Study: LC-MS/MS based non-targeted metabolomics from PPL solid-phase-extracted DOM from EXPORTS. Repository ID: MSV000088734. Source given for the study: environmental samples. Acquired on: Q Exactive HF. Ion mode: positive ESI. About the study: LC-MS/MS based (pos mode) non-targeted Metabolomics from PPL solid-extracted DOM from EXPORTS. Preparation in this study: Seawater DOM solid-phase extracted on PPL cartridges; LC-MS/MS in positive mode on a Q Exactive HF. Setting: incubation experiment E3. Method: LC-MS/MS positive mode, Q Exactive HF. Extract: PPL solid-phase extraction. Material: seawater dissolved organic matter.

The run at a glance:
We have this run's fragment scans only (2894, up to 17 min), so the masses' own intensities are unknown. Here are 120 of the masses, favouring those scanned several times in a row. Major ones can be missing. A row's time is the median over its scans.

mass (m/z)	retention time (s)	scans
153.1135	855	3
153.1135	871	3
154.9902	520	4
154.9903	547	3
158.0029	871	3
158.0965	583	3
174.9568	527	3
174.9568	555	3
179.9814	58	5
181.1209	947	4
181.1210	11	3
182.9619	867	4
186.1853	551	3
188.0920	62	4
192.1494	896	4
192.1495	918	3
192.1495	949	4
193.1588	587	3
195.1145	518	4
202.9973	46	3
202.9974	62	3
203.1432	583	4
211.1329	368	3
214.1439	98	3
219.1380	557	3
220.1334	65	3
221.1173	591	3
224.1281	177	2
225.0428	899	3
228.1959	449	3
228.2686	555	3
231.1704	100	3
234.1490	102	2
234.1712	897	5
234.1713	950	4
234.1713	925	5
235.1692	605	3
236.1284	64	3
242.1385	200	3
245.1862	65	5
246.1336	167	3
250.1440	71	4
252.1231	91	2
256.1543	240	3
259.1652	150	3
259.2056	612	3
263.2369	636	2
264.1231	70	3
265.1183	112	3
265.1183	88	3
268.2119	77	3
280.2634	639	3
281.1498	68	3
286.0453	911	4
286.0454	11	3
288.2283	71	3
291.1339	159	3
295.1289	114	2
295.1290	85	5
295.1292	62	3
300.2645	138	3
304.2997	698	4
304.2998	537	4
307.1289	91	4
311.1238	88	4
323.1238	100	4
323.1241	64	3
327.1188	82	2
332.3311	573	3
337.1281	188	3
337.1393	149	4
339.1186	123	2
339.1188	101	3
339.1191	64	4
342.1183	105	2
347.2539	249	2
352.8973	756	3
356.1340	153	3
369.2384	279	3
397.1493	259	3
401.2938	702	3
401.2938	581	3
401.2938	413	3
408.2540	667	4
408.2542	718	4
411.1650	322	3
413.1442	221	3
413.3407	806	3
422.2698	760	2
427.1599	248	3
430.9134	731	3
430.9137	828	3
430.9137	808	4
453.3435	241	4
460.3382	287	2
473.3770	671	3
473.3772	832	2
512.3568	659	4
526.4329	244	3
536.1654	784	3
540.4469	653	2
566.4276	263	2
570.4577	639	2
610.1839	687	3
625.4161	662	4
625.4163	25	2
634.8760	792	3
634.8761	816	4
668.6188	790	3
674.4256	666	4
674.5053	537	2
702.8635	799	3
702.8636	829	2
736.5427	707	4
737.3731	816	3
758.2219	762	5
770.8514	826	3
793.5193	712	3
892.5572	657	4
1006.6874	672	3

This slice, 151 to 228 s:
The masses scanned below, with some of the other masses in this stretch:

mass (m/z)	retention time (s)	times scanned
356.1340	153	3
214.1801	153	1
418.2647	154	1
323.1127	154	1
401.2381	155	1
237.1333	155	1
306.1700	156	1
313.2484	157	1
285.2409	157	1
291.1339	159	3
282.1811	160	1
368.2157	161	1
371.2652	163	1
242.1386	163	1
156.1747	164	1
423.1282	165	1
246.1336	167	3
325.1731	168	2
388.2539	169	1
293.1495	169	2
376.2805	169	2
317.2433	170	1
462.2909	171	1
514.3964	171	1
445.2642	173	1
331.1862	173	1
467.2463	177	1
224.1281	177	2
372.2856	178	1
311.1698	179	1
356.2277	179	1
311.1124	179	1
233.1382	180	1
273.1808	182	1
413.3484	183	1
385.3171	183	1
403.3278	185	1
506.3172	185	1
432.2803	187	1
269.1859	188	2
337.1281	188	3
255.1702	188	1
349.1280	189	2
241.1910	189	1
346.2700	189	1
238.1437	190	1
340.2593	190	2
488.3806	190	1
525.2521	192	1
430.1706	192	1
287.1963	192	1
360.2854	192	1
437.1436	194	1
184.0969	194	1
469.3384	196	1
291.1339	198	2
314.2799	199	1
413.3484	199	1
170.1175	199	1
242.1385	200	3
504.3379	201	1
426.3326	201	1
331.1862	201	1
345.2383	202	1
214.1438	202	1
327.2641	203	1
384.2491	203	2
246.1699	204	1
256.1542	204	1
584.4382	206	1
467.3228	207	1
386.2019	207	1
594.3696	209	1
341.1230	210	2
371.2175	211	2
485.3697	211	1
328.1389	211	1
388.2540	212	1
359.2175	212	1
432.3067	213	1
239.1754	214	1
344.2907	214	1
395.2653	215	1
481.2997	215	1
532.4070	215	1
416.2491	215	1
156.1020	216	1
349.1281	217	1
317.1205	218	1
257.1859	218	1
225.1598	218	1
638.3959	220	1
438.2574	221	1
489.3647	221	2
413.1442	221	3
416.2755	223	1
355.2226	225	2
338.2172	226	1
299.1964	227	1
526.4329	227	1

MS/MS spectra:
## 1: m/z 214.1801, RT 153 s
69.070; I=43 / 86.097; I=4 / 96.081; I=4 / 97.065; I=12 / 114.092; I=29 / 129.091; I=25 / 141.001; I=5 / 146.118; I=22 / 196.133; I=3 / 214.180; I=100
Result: Level 3: related to the [M+H]+ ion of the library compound, O=C(O)CCCCCNC1CCCC1, with +CH2 (+14.0157 Da). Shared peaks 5, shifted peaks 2. Likely C12H23NO2, observed as [M+H]+. Treat the relationship as a lead only.
Peak assignments:
m/z 69.070 C5H9+
m/z 96.081 C6H10N+
m/z 97.065 C6H9O+
m/z 114.092 C6H12NO+
m/z 129.091 C7H13O2+ (loss of C5H11N)
m/z 146.118 C7H16NO2+ (loss of C5H8)
m/z 214.180 precursor

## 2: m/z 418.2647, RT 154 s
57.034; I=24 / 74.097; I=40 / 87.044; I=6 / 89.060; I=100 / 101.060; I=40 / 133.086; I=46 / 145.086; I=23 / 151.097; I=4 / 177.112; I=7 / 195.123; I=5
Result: The ion is C17H40NO10+.
Peak assignments:
m/z 57.034 C3H5O+
m/z 87.044 C4H7O2+
m/z 89.060 C4H9O2+
m/z 101.060 C5H9O2+
m/z 133.086 C6H13O3+
m/z 145.086 C7H13O3+
m/z 177.112 C8H17O4+
m/z 195.123 C8H19O5+

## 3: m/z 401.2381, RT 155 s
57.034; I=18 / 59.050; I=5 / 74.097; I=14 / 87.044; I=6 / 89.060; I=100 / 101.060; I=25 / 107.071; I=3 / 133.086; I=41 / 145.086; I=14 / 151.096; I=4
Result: Ion C17H37O10+, likely [M+H]+ of C17H36O10; structure open.
Peak assignments:
m/z 57.034 C3H5O+
m/z 59.050 C3H7O+
m/z 87.044 C4H7O2+
m/z 89.060 C4H9O2+
m/z 101.060 C5H9O2+
m/z 133.086 C6H13O3+
m/z 145.086 C7H13O3+
Candidates for C17H36O10 [M+H]+, with the chance of each:
0.08 OCCOCCOCCOCCOCC(O)COCCOCCOCCO (in silico)
0.03 OCCOCCOCCOCCOCC(CO)OCCOCCOCCO (in silico)
0.89 not listed

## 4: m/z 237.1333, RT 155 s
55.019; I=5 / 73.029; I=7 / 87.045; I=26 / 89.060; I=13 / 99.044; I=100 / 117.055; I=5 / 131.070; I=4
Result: Ion C10H21O6+, likely [M+H]+ of C10H20O6; structure open.
Peak assignments:
m/z 55.019 C3H3O+
m/z 73.029 C3H5O2+
m/z 87.045 C4H7O2+
m/z 89.060 C4H9O2+
m/z 99.044 C5H7O2+
m/z 117.055 C5H9O3+
m/z 131.070 C6H11O3+
Candidates for C10H20O6 [M+H]+, with the chance of each:
0.07 methyl 3-[2-[2-(2-hydroxyethoxy)ethoxy]ethoxy]propanoate, COC(=O)CCOCCOCCOCCO
0.04 COCCOC(=O)CCOCCOCCO (in silico)
0.89 not listed

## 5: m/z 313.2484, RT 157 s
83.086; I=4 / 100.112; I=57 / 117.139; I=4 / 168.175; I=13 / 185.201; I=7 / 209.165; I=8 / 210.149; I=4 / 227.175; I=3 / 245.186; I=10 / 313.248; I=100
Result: Ion C17H33N2O3+, likely [M+H]+ of C17H32N2O3; structure open.
Peak assignments:
m/z 83.086 C6H11+
m/z 100.112 C6H14N+
m/z 117.139 C6H17N2+
m/z 168.175 C11H22N+
m/z 185.201 C11H25N2+
m/z 209.165 C12H21N2O+
m/z 210.149 C12H20NO2+
m/z 227.175 C12H23N2O2+ (loss of C5H10O)
m/z 245.186 C12H25N2O3+ (loss of C5H8)
m/z 313.248 precursor
Candidates for C17H32N2O3 [M+H]+, with the chance of each:
0.17 O=C(O)CCCCC(=O)NCCCCCCNC1CCCC1 (in silico)
0.83 not listed

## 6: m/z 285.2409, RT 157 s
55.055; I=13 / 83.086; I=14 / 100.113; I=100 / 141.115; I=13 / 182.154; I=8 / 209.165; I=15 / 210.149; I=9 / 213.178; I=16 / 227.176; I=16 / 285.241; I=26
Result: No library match. No formula scored well. Small ions: 83.086 C6H11+, 55.055 C4H7+.

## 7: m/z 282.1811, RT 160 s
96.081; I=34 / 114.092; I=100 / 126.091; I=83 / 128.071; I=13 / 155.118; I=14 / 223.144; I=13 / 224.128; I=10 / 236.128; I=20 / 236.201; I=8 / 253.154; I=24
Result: Best ion formula, uncertain: C14H24N3O3+.
Peak assignments:
m/z 96.081 C6H10N+
m/z 114.092 C6H12NO+
m/z 126.091 C7H12NO+
m/z 128.071 C6H10NO2+
m/z 155.118 C8H15N2O+
m/z 223.144 C12H19N2O2+ (loss of C2H5NO)
m/z 224.128 C12H18NO3+ (loss of C2H6N2)
m/z 236.128 C13H18NO3+ (loss of CH6N2)

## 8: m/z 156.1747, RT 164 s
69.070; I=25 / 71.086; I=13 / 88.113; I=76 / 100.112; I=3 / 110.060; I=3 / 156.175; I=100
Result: The ion is C10H22N+. Likely class: Organonitrogen compounds.
Peak assignments:
m/z 69.070 C5H9+ (loss of C5H13N)
m/z 71.086 C5H11+ (loss of C5H11N)
m/z 88.113 C5H14N+ (loss of C5H8)
m/z 100.112 C6H14N+ (loss of C4H8)
m/z 156.175 precursor

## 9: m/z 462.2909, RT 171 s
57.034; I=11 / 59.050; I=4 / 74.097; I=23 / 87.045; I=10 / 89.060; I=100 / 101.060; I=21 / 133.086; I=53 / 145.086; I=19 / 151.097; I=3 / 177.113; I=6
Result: The ion is C19H44NO11+. Likely class: Glycerolipids.
Peak assignments:
m/z 57.034 C3H5O+
m/z 87.045 C4H7O2+
m/z 89.060 C4H9O2+
m/z 101.060 C5H9O2+
m/z 133.086 C6H13O3+
m/z 145.086 C7H13O3+
m/z 177.113 C8H17O4+

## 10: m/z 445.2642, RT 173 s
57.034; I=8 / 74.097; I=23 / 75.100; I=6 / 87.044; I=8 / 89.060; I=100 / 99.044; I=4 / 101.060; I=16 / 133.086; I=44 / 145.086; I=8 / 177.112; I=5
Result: Ion C19H41O11+, likely [M+H]+ of C19H40O11; structure open.
Peak assignments:
m/z 57.034 C3H5O+
m/z 87.044 C4H7O2+
m/z 89.060 C4H9O2+
m/z 101.060 C5H9O2+
m/z 133.086 C6H13O3+
m/z 145.086 C7H13O3+
m/z 177.112 C8H17O4+

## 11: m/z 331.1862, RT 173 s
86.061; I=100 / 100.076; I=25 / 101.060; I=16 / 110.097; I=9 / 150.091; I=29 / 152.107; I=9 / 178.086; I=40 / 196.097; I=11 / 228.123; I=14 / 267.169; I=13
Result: Ion C15H27N2O6+, likely [M+H]+ of C15H26N2O6; structure open. Likely class: Carboxylic acids and derivatives.
Peak assignments:
m/z 86.061 C4H8NO+
m/z 100.076 C5H10NO+
m/z 101.060 C5H9O2+
m/z 110.097 C7H12N+
m/z 150.091 C9H12NO+
m/z 152.107 C9H14NO+
m/z 178.086 C10H12NO2+
m/z 196.097 C10H14NO3+

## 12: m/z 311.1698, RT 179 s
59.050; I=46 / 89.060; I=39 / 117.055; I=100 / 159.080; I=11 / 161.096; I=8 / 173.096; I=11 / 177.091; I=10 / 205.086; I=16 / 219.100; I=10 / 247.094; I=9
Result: Ion C13H27O8+, likely [M+H]+ of C13H26O8; structure open.
Peak assignments:
m/z 59.050 C3H7O+
m/z 89.060 C4H9O2+
m/z 117.055 C5H9O3+
m/z 159.080 C11H11O+
m/z 161.096 C11H13O+
m/z 177.091 C11H13O2+
Candidates for C13H26O8 [M+H]+, with the chance of each:
0.15 COC(=O)COCCOCCOCCOCCOCCO
0.85 not listed

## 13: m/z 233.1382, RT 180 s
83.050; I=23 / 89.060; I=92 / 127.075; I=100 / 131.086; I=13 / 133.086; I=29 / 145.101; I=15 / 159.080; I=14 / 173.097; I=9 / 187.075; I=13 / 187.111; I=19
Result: Ion C11H21O5+, likely [M+H]+ of C11H20O5; structure open.
Peak assignments:
m/z 83.050 C5H7O+
m/z 89.060 C4H9O2+
m/z 127.075 C7H11O2+
m/z 131.086 C10H11+
m/z 133.086 C6H13O3+

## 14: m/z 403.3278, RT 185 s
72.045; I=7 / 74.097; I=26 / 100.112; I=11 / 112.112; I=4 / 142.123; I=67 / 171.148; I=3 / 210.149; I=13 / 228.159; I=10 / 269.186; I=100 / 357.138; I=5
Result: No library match. No formula scored well. Small ions: 142.123 C8H16NO+, 100.112 C6H14N+, 74.097 C4H12N+, 72.045 C3H6NO+.

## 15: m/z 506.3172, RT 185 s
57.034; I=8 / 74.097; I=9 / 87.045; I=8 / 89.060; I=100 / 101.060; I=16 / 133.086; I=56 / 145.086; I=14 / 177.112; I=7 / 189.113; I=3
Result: Ion C21H48NO12+, likely [M+NH4]+ of C21H44O12; structure open.
Peak assignments:
m/z 57.034 C3H5O+
m/z 87.045 C4H7O2+
m/z 89.060 C4H9O2+
m/z 101.060 C5H9O2+
m/z 133.086 C6H13O3+
m/z 145.086 C7H13O3+
m/z 177.112 C8H17O4+
Candidates for C21H44O12 [M+NH4]+, with the chance of each:
0.06 OCCOCCOCCOCCOCCOCC(O)COCCOCCOCCOCCO (in silico)
0.06 OCCOCCOCCOCCOCCOCCOCC(O)COCCOCCOCCO (in silico)
0.88 not listed

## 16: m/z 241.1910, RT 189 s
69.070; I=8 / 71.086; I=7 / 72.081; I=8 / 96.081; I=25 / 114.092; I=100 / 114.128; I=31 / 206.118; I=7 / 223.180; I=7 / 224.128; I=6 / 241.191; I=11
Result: Best ion formula, uncertain: C13H25N2O2+.
Peak assignments:
m/z 69.070 C5H9+
m/z 71.086 C5H11+
m/z 72.081 C4H10N+
m/z 96.081 C6H10N+
m/z 114.092 C6H12NO+
m/z 114.128 C7H16N+
m/z 223.180 C13H23N2O+ (loss of H2O)
m/z 241.191 precursor

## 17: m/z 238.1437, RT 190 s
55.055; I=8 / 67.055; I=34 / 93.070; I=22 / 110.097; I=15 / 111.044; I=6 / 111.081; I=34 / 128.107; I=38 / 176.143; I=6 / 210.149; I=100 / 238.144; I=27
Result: The ion is C13H20NO3+.
Peak assignments:
m/z 55.055 C4H7+
m/z 67.055 C5H7+
m/z 93.070 C7H9+
m/z 110.097 C7H12N+
m/z 111.044 C6H7O2+
m/z 111.081 C7H11O+
m/z 128.107 C7H14NO+
m/z 176.143 C12H18N+ (loss of CH2O3)
m/z 210.149 C12H20NO2+ (loss of CO)
m/z 238.144 precursor

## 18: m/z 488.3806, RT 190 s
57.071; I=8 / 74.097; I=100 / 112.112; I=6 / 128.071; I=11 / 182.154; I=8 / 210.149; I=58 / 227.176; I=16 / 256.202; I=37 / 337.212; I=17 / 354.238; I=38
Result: The ion is C24H50N5O5+. This ion alone may not settle the call.
Peak assignments:
m/z 57.071 C4H9+
m/z 74.097 C4H12N+
m/z 112.112 C7H14N+
m/z 128.071 C6H10NO2+
m/z 182.154 C11H20NO+
m/z 210.149 C12H20NO2+
m/z 227.176 C12H23N2O2+

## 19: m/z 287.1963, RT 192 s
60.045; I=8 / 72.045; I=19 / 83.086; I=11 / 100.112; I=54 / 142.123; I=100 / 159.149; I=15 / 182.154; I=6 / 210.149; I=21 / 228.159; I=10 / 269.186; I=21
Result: The ion is C14H27N2O4+.
Peak assignments:
m/z 60.045 C2H6NO+
m/z 72.045 C3H6NO+
m/z 83.086 C6H11+
m/z 100.112 C6H14N+
m/z 142.123 C8H16NO+
m/z 159.149 C8H19N2O+
m/z 182.154 C11H20NO+
m/z 210.149 C12H20NO2+ (loss of C2H7NO2)
m/z 228.159 C12H22NO3+ (loss of C2H5NO)
m/z 269.186 C14H25N2O3+ (loss of H2O)

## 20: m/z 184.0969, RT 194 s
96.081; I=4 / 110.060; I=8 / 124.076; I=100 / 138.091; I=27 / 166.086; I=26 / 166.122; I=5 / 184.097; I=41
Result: The ion is C9H14NO3+.
Peak assignments:
m/z 110.060 C6H8NO+ (loss of C3H6O2)
m/z 124.076 C7H10NO+ (loss of C2H4O2)
m/z 138.091 C8H12NO+ (loss of CH2O2)
m/z 166.086 C9H12NO2+ (loss of H2O)
m/z 184.097 precursor

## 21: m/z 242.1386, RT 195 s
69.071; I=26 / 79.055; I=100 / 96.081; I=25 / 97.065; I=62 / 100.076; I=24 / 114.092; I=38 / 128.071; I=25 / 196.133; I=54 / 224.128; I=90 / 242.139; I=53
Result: Ion C12H20NO4+, likely [M+H]+ of C12H19NO4; structure open.
Peak assignments:
m/z 69.071 C5H9+
m/z 79.055 C6H7+
m/z 96.081 C6H10N+
m/z 97.065 C6H9O+
m/z 100.076 C5H10NO+
m/z 114.092 C6H12NO+
m/z 128.071 C6H10NO2+
m/z 196.133 C11H18NO2+ (loss of CH2O2)
m/z 224.128 C12H18NO3+ (loss of H2O)
m/z 242.139 precursor
Candidates for C12H19NO4 [M+H]+, with the chance of each:
0.27 6-(7-oxabicyclo[2.2.1]heptan-2-ylamino)-6-oxohexanoic acid, O=C(O)CCCCC(=O)NC1CC2CCC1O2
0.73 not listed

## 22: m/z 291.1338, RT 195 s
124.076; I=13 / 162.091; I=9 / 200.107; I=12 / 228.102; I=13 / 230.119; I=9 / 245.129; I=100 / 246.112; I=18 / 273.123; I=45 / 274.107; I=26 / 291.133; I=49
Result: The ion is C15H19N2O4+.
Peak assignments:
m/z 124.076 C7H10NO+
m/z 162.091 C10H12NO+
m/z 200.107 C13H14NO+ (loss of C2H5NO3)
m/z 228.102 C14H14NO2+ (loss of CH5NO2)
m/z 230.119 C14H16NO2+ (loss of CH3NO2)
m/z 245.129 C14H17N2O2+ (loss of CH2O2)
m/z 273.123 C15H17N2O3+ (loss of H2O)
m/z 274.107 C15H16NO4+ (loss of NH3)
m/z 291.133 precursor

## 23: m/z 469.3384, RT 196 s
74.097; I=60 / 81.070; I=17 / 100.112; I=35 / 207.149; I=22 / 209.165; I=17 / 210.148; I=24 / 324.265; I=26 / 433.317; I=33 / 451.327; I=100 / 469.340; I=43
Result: Best ion formula, uncertain: C24H45N4O5+.
Peak assignments:
m/z 74.097 C4H12N+
m/z 81.070 C6H9+
m/z 100.112 C6H14N+
m/z 207.149 C12H19N2O+
m/z 209.165 C12H21N2O+
m/z 210.148 C10H18N4O+•
m/z 324.265 C18H34N3O2+
m/z 433.317 C24H41N4O3+ (loss of 2 H2O)
m/z 469.340 precursor

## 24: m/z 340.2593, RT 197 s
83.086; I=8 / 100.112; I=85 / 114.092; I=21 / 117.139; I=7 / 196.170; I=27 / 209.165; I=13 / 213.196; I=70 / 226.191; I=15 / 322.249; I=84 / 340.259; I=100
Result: Ion C18H34N3O3+, likely [M+H]+ of C18H33N3O3; structure open.
Peak assignments:
m/z 83.086 C6H11+
m/z 100.112 C6H14N+
m/z 114.092 C6H12NO+
m/z 117.139 C6H17N2+
m/z 196.170 C12H22NO+
m/z 209.165 C12H21N2O+
m/z 213.196 C12H25N2O+
m/z 226.191 C12H24N3O+
m/z 340.259 precursor
Candidates for C18H33N3O3 [M+H]+, with the chance of each:
0.17 O=C1CCCCCNC(=O)CCCCC(=O)NCCCCCCN1 (in silico)
0.12 O=C1CCCCCNC(=O)CCCCCNC(=O)CCCCCN1
0.71 not listed

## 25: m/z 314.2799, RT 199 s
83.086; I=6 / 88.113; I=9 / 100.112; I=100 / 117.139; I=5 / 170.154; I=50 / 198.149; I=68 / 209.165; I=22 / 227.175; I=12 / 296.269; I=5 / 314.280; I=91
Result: Ion C17H36N3O2+, likely [M+H]+ of C17H35N3O2; structure open.
Peak assignments:
m/z 83.086 C6H11+
m/z 88.113 C5H14N+
m/z 100.112 C6H14N+
m/z 117.139 C6H17N2+
m/z 170.154 C10H20NO+
m/z 198.149 C11H20NO2+
m/z 227.175 C12H23N2O2+ (loss of C5H13N)
m/z 314.280 precursor
Candidates for C17H35N3O2 [M+H]+, with the chance of each:
0.20 CCCCCNC(=O)CCCCC(=O)NCCCCCCN (in silico)
0.80 not listed

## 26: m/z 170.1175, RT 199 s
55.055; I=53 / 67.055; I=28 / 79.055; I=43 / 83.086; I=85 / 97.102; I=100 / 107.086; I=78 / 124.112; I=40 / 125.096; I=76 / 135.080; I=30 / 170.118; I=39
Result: Level 3: related to the [M+H-H2O]+ ion of Azelaic acid, O=C(O)CCCCCCCC(=O)O, with +HN -O (-0.9840 Da). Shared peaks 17, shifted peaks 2. Ion formula C9H16NO2+. Treat the relationship as a lead only.
Peak assignments:
m/z 55.055 C4H7+
m/z 67.055 C5H7+
m/z 79.055 C6H7+ (loss of C3H9NO2)
m/z 83.086 C6H11+ (loss of C3H5NO2)
m/z 97.102 C7H13+ (loss of C2H3NO2)
m/z 107.086 C8H11+ (loss of CH5NO2)
m/z 124.112 C8H14N+ (loss of CH2O2)
m/z 125.096 C8H13O+ (loss of CH3NO)
m/z 135.080 C9H11O+ (loss of H2O + NH3)
m/z 170.118 precursor

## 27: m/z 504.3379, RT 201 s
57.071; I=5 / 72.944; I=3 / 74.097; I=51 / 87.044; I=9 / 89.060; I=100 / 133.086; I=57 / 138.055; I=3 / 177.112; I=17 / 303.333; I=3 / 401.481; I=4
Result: The ion is C22H50NO11+.
Peak assignments:
m/z 57.071 C4H9+
m/z 87.044 C4H7O2+
m/z 89.060 C4H9O2+
m/z 133.086 C6H13O3+
m/z 177.112 C8H17O4+

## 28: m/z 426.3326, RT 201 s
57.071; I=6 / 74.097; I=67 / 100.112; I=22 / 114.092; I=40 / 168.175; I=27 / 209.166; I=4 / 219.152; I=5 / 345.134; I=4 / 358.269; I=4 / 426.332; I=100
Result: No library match. Tentative formulas, best first: C23H44N3O4+ 0.51. The first would be C23H43N3O4 as [M+H]+. Under C23H44N3O4+: fragment formulas: 209.166 C12H21N2O+, 168.175 C11H22N+, 114.092 C6H12NO+, 100.112 C6H14N+, 74.097 C4H12N+, 57.071 C4H9+.

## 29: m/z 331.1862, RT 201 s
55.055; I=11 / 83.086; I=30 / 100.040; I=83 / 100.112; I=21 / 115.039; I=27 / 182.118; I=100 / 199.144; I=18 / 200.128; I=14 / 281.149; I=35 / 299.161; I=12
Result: Ion C15H27N2O6+, likely [M+H]+ of C15H26N2O6; structure open.
Peak assignments:
m/z 55.055 C4H7+
m/z 83.086 C6H11+
m/z 100.040 C4H6NO2+
m/z 100.112 C6H14N+
m/z 115.039 C5H7O3+
m/z 182.118 C10H16NO2+
m/z 200.128 C10H18NO3+
m/z 299.161 C14H23N2O5+ (loss of CH4O)

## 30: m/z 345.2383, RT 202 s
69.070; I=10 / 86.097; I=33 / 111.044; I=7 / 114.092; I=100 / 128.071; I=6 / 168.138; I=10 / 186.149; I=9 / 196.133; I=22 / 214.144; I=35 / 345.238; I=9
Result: Ion C17H33N2O5+, likely [M+H]+ of C17H32N2O5; structure open. Likely class: Fatty Acyls.
Peak assignments:
m/z 69.070 C5H9+
m/z 86.097 C5H12N+
m/z 111.044 C6H7O2+
m/z 114.092 C6H12NO+
m/z 128.071 C6H10NO2+
m/z 168.138 C10H18NO+
m/z 186.149 C10H20NO2+
m/z 196.133 C11H18NO2+
m/z 214.144 C11H20NO3+
m/z 345.238 precursor

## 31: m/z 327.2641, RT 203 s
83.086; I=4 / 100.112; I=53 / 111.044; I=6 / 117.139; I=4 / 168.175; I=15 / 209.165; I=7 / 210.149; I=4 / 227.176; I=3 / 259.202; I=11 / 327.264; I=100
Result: Ion C18H35N2O3+, likely [M+H]+ of C18H34N2O3; structure open.
Peak assignments:
m/z 83.086 C6H11+
m/z 100.112 C6H14N+
m/z 111.044 C6H7O2+
m/z 117.139 C6H17N2+
m/z 168.175 C11H22N+
m/z 209.165 C12H21N2O+
m/z 210.149 C12H20NO2+
m/z 227.176 C12H23N2O2+
m/z 259.202 C13H27N2O3+ (loss of C5H8)
m/z 327.264 precursor

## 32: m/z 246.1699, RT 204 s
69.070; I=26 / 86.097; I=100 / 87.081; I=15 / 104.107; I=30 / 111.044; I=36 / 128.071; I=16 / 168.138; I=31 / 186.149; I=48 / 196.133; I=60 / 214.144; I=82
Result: The ion is C12H24NO4+.
Peak assignments:
m/z 69.070 C5H9+
m/z 86.097 C5H12N+
m/z 87.081 C5H11O+
m/z 104.107 C5H14NO+
m/z 111.044 C6H7O2+
m/z 128.071 C6H10NO2+
m/z 168.138 C10H18NO+ (loss of C2H6O3)
m/z 186.149 C10H20NO2+ (loss of C2H4O2)
m/z 196.133 C11H18NO2+
m/z 214.144 C11H20NO3+ (loss of CH4O)

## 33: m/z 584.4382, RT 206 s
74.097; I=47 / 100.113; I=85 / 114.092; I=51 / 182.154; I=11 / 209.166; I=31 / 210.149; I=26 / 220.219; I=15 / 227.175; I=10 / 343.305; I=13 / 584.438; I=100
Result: Ion C30H58N5O6+, likely [M+H]+ of C30H57N5O6; structure open. Likely class: Fatty Acyls.
Peak assignments:
m/z 74.097 C4H12N+
m/z 100.113 C6H14N+
m/z 114.092 C6H12NO+
m/z 182.154 C11H20NO+
m/z 209.166 C12H21N2O+
m/z 210.149 C12H20NO2+
m/z 584.438 precursor

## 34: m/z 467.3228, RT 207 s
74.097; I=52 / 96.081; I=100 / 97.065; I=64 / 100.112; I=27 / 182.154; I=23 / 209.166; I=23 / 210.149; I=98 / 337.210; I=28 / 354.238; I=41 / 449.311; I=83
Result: Ion C24H43N4O5+, likely [M+H]+ of C24H42N4O5; structure open. Likely class: Lactams.
Peak assignments:
m/z 74.097 C4H12N+
m/z 96.081 C6H10N+
m/z 97.065 C6H9O+
m/z 100.112 C6H14N+
m/z 182.154 C11H20NO+
m/z 209.166 C12H21N2O+
m/z 210.149 C12H20NO2+

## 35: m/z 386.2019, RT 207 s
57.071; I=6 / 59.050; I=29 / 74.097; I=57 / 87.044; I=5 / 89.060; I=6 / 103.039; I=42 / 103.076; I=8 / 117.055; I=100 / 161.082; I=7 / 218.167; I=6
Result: The ion is C15H32NO10+. Likely class: Carboxylic acids and derivatives.
Peak assignments:
m/z 57.071 C4H9+
m/z 59.050 C3H7O+
m/z 87.044 C4H7O2+
m/z 89.060 C4H9O2+
m/z 103.039 C4H7O3+
m/z 103.076 C5H11O2+
m/z 117.055 C5H9O3+
m/z 161.082 C7H13O4+

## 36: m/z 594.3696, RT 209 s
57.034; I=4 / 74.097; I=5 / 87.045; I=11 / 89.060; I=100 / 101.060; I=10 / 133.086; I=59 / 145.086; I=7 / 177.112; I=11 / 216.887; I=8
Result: Ion C25H56NO14+, likely [M+NH4]+ of C25H52O14; structure open.
Peak assignments:
m/z 57.034 C3H5O+
m/z 87.045 C4H7O2+
m/z 89.060 C4H9O2+
m/z 101.060 C5H9O2+
m/z 133.086 C6H13O3+
m/z 145.086 C7H13O3+
m/z 177.112 C8H17O4+
Candidates for C25H52O14 [M+NH4]+, with the chance of each:
0.07 OCCOCCOCCOCCOCCOCCOCC(O)COCCOCCOCCOCCOCCO (in silico)
0.05 OCCOCCOCCOCCOCCOCCOCCOCCOCCOCCOCCOCC(O)CO (in silico)
0.04 COC(O)COCCOCCOCCOCCOCCOCCOCCOCCOCCOCCOCCO
0.03 OCCOCCOCCOCCOCCOCCOCCOCC(O)COCCOCCOCCOCCO (in silico)
0.81 not listed

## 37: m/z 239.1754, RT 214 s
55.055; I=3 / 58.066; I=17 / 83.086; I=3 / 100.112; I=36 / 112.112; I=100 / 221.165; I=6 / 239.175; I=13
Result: The ion is C13H23N2O2+.
Peak assignments:
m/z 58.066 C3H8N+
m/z 100.112 C6H14N+
m/z 112.112 C7H14N+
m/z 221.165 C13H21N2O+ (loss of H2O)
m/z 239.175 precursor

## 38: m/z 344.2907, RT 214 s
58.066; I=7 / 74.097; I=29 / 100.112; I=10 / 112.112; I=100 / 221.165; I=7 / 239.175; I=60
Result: The ion is C18H38N3O3+. This ion alone may not settle the call.
Peak assignments:
m/z 58.066 C3H8N+
m/z 74.097 C4H12N+
m/z 100.112 C6H14N+
m/z 112.112 C7H14N+

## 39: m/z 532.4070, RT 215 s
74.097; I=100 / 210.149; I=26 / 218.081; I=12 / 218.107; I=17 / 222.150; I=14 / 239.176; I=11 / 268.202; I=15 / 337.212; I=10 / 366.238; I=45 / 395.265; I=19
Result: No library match. No formula scored well. Small ions: 74.097 C4H12N+.

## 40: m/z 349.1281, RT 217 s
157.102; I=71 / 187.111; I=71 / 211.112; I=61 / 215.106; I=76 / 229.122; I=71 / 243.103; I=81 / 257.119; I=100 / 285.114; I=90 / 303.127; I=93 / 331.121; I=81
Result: Ion C18H21O7+, likely [M+H]+ of C18H20O7; structure open.
Peak assignments:
m/z 157.102 C12H13+
m/z 187.111 C13H15O+
m/z 211.112 C15H15O+
m/z 215.106 C14H15O2+
m/z 229.122 C15H17O2+
m/z 257.119 C16H17O3+ (loss of C2H4O4)
m/z 285.114 C17H17O4+ (loss of CH2O2 + H2O)

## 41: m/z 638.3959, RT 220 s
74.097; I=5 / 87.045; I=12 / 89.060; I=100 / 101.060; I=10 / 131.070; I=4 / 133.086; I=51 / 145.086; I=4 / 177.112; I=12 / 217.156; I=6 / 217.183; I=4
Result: Ion C27H60NO15+, likely [M+NH4]+ of C27H56O15; structure open.
Peak assignments:
m/z 87.045 C4H7O2+
m/z 89.060 C4H9O2+
m/z 101.060 C5H9O2+
m/z 133.086 C6H13O3+
m/z 177.112 C8H17O4+
Candidates for C27H56O15 [M+NH4]+, with the chance of each:
0.11 OCCOCCOCCOCCOCCOCCOCCOCCOCCOCCOCCOCOCCOCCO
0.10 OCCOCCOCCOCCOCCOCCOCC(O)COCCOCCOCCOCCOCCOCCO (in silico)
0.79 not listed

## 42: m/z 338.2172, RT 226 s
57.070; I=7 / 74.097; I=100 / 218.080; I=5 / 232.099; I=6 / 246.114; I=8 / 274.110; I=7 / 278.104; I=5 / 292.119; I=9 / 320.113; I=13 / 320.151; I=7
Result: Best ion formula, uncertain: C15H32NO7+. This spectrum alone may not be enough to confirm it.
Peak assignments:
m/z 57.070 C4H9+

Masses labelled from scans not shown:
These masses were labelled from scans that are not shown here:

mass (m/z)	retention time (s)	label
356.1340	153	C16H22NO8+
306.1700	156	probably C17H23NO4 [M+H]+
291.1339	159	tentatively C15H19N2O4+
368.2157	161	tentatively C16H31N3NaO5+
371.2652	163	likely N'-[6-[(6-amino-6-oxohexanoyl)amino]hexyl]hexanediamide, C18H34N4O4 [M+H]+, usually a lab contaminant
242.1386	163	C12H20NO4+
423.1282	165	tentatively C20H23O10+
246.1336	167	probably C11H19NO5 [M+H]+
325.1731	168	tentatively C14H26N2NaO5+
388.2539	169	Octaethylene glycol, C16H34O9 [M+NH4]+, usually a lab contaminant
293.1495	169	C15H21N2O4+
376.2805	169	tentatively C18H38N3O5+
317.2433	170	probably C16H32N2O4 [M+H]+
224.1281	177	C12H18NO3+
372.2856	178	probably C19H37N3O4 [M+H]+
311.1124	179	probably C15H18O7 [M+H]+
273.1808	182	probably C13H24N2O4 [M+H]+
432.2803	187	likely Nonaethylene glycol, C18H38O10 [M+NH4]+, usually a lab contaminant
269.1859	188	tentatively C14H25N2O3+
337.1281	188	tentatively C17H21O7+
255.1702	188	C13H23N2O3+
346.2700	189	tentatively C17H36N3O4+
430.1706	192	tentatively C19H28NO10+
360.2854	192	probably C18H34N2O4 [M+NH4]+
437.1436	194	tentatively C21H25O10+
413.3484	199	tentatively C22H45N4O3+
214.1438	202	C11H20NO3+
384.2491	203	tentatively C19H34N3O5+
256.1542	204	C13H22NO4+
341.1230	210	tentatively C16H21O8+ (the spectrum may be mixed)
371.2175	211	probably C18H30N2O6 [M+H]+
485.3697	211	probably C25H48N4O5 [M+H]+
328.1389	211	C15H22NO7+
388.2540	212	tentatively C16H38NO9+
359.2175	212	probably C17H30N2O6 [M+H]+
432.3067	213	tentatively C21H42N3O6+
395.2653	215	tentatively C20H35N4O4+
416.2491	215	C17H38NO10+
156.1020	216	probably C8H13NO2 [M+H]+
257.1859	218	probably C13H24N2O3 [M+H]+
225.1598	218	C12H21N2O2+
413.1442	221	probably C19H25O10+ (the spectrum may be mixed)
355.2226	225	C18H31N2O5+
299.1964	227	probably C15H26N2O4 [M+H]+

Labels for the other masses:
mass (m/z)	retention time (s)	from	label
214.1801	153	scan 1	probably C12H23NO2 [M+H]+
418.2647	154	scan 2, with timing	probably [M+NH4]+ of the molecule that gives 401.2381 (C17H36O10)
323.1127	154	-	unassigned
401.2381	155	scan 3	probably C17H36O10 [M+H]+
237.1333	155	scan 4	probably C10H20O6 [M+H]+
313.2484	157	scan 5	probably C17H32N2O3 [M+H]+
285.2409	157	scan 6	unassigned
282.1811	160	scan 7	tentatively C14H24N3O3+
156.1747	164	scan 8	C10H22N+
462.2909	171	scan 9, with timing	probably [M+NH4]+ of the molecule that gives 445.2642 (C19H40O11)
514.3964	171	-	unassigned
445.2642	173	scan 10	probably C19H40O11 [M+H]+
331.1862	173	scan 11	probably C15H26N2O6 [M+H]+
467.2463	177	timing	probably [M+Na]+ of the molecule that gives 445.2642 (C19H40O11)
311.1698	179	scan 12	probably C13H26O8 [M+H]+
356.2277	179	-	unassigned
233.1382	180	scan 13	probably C11H20O5 [M+H]+
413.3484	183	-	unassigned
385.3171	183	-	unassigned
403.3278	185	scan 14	unassigned
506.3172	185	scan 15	probably C21H44O12 [M+NH4]+, in a PEG-type series, so probably a contaminant
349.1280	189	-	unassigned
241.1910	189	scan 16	tentatively C13H25N2O2+
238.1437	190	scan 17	C13H20NO3+
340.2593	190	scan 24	probably C18H33N3O3 [M+H]+
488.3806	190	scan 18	probably C24H50N5O5+
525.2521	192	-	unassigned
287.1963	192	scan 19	C14H27N2O4+
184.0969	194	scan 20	C9H14NO3+
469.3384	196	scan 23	tentatively C24H45N4O5+
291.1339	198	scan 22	C15H19N2O4+
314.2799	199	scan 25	probably C17H35N3O2 [M+H]+
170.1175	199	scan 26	C9H16NO2+
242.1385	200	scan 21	probably C12H19NO4 [M+H]+
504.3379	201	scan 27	C22H50NO11+, in a PEG-type series, so probably a contaminant
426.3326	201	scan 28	unassigned
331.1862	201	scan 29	probably C15H26N2O6 [M+H]+
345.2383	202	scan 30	probably C17H32N2O5 [M+H]+
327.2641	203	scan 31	probably C18H34N2O3 [M+H]+
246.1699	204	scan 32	C12H24NO4+
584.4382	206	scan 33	probably C30H57N5O6 [M+H]+
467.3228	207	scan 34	probably C24H42N4O5 [M+H]+
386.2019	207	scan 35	C15H32NO10+
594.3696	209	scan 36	probably C25H52O14 [M+NH4]+, in a PEG-type series, so probably a contaminant
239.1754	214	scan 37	C13H23N2O2+
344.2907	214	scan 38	probably C18H38N3O3+
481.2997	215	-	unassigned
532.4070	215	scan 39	unassigned
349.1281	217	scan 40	probably C18H20O7 [M+H]+
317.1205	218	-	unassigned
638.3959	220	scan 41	probably C27H56O15 [M+NH4]+, in a PEG-type series, so probably a contaminant
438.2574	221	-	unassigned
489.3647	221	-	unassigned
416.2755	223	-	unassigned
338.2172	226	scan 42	tentatively C15H32NO7+
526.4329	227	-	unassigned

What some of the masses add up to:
- At 155 s, 2 masses probably come from one molecule, C17H36O10: 401.2381 [M+H]+ and 418.2647 [M+NH4]+.
- At 173 s, 3 masses probably come from one molecule, C19H40O11: 445.2642 [M+H]+, 467.2463 [M+Na]+ and 462.2909 [M+NH4]+.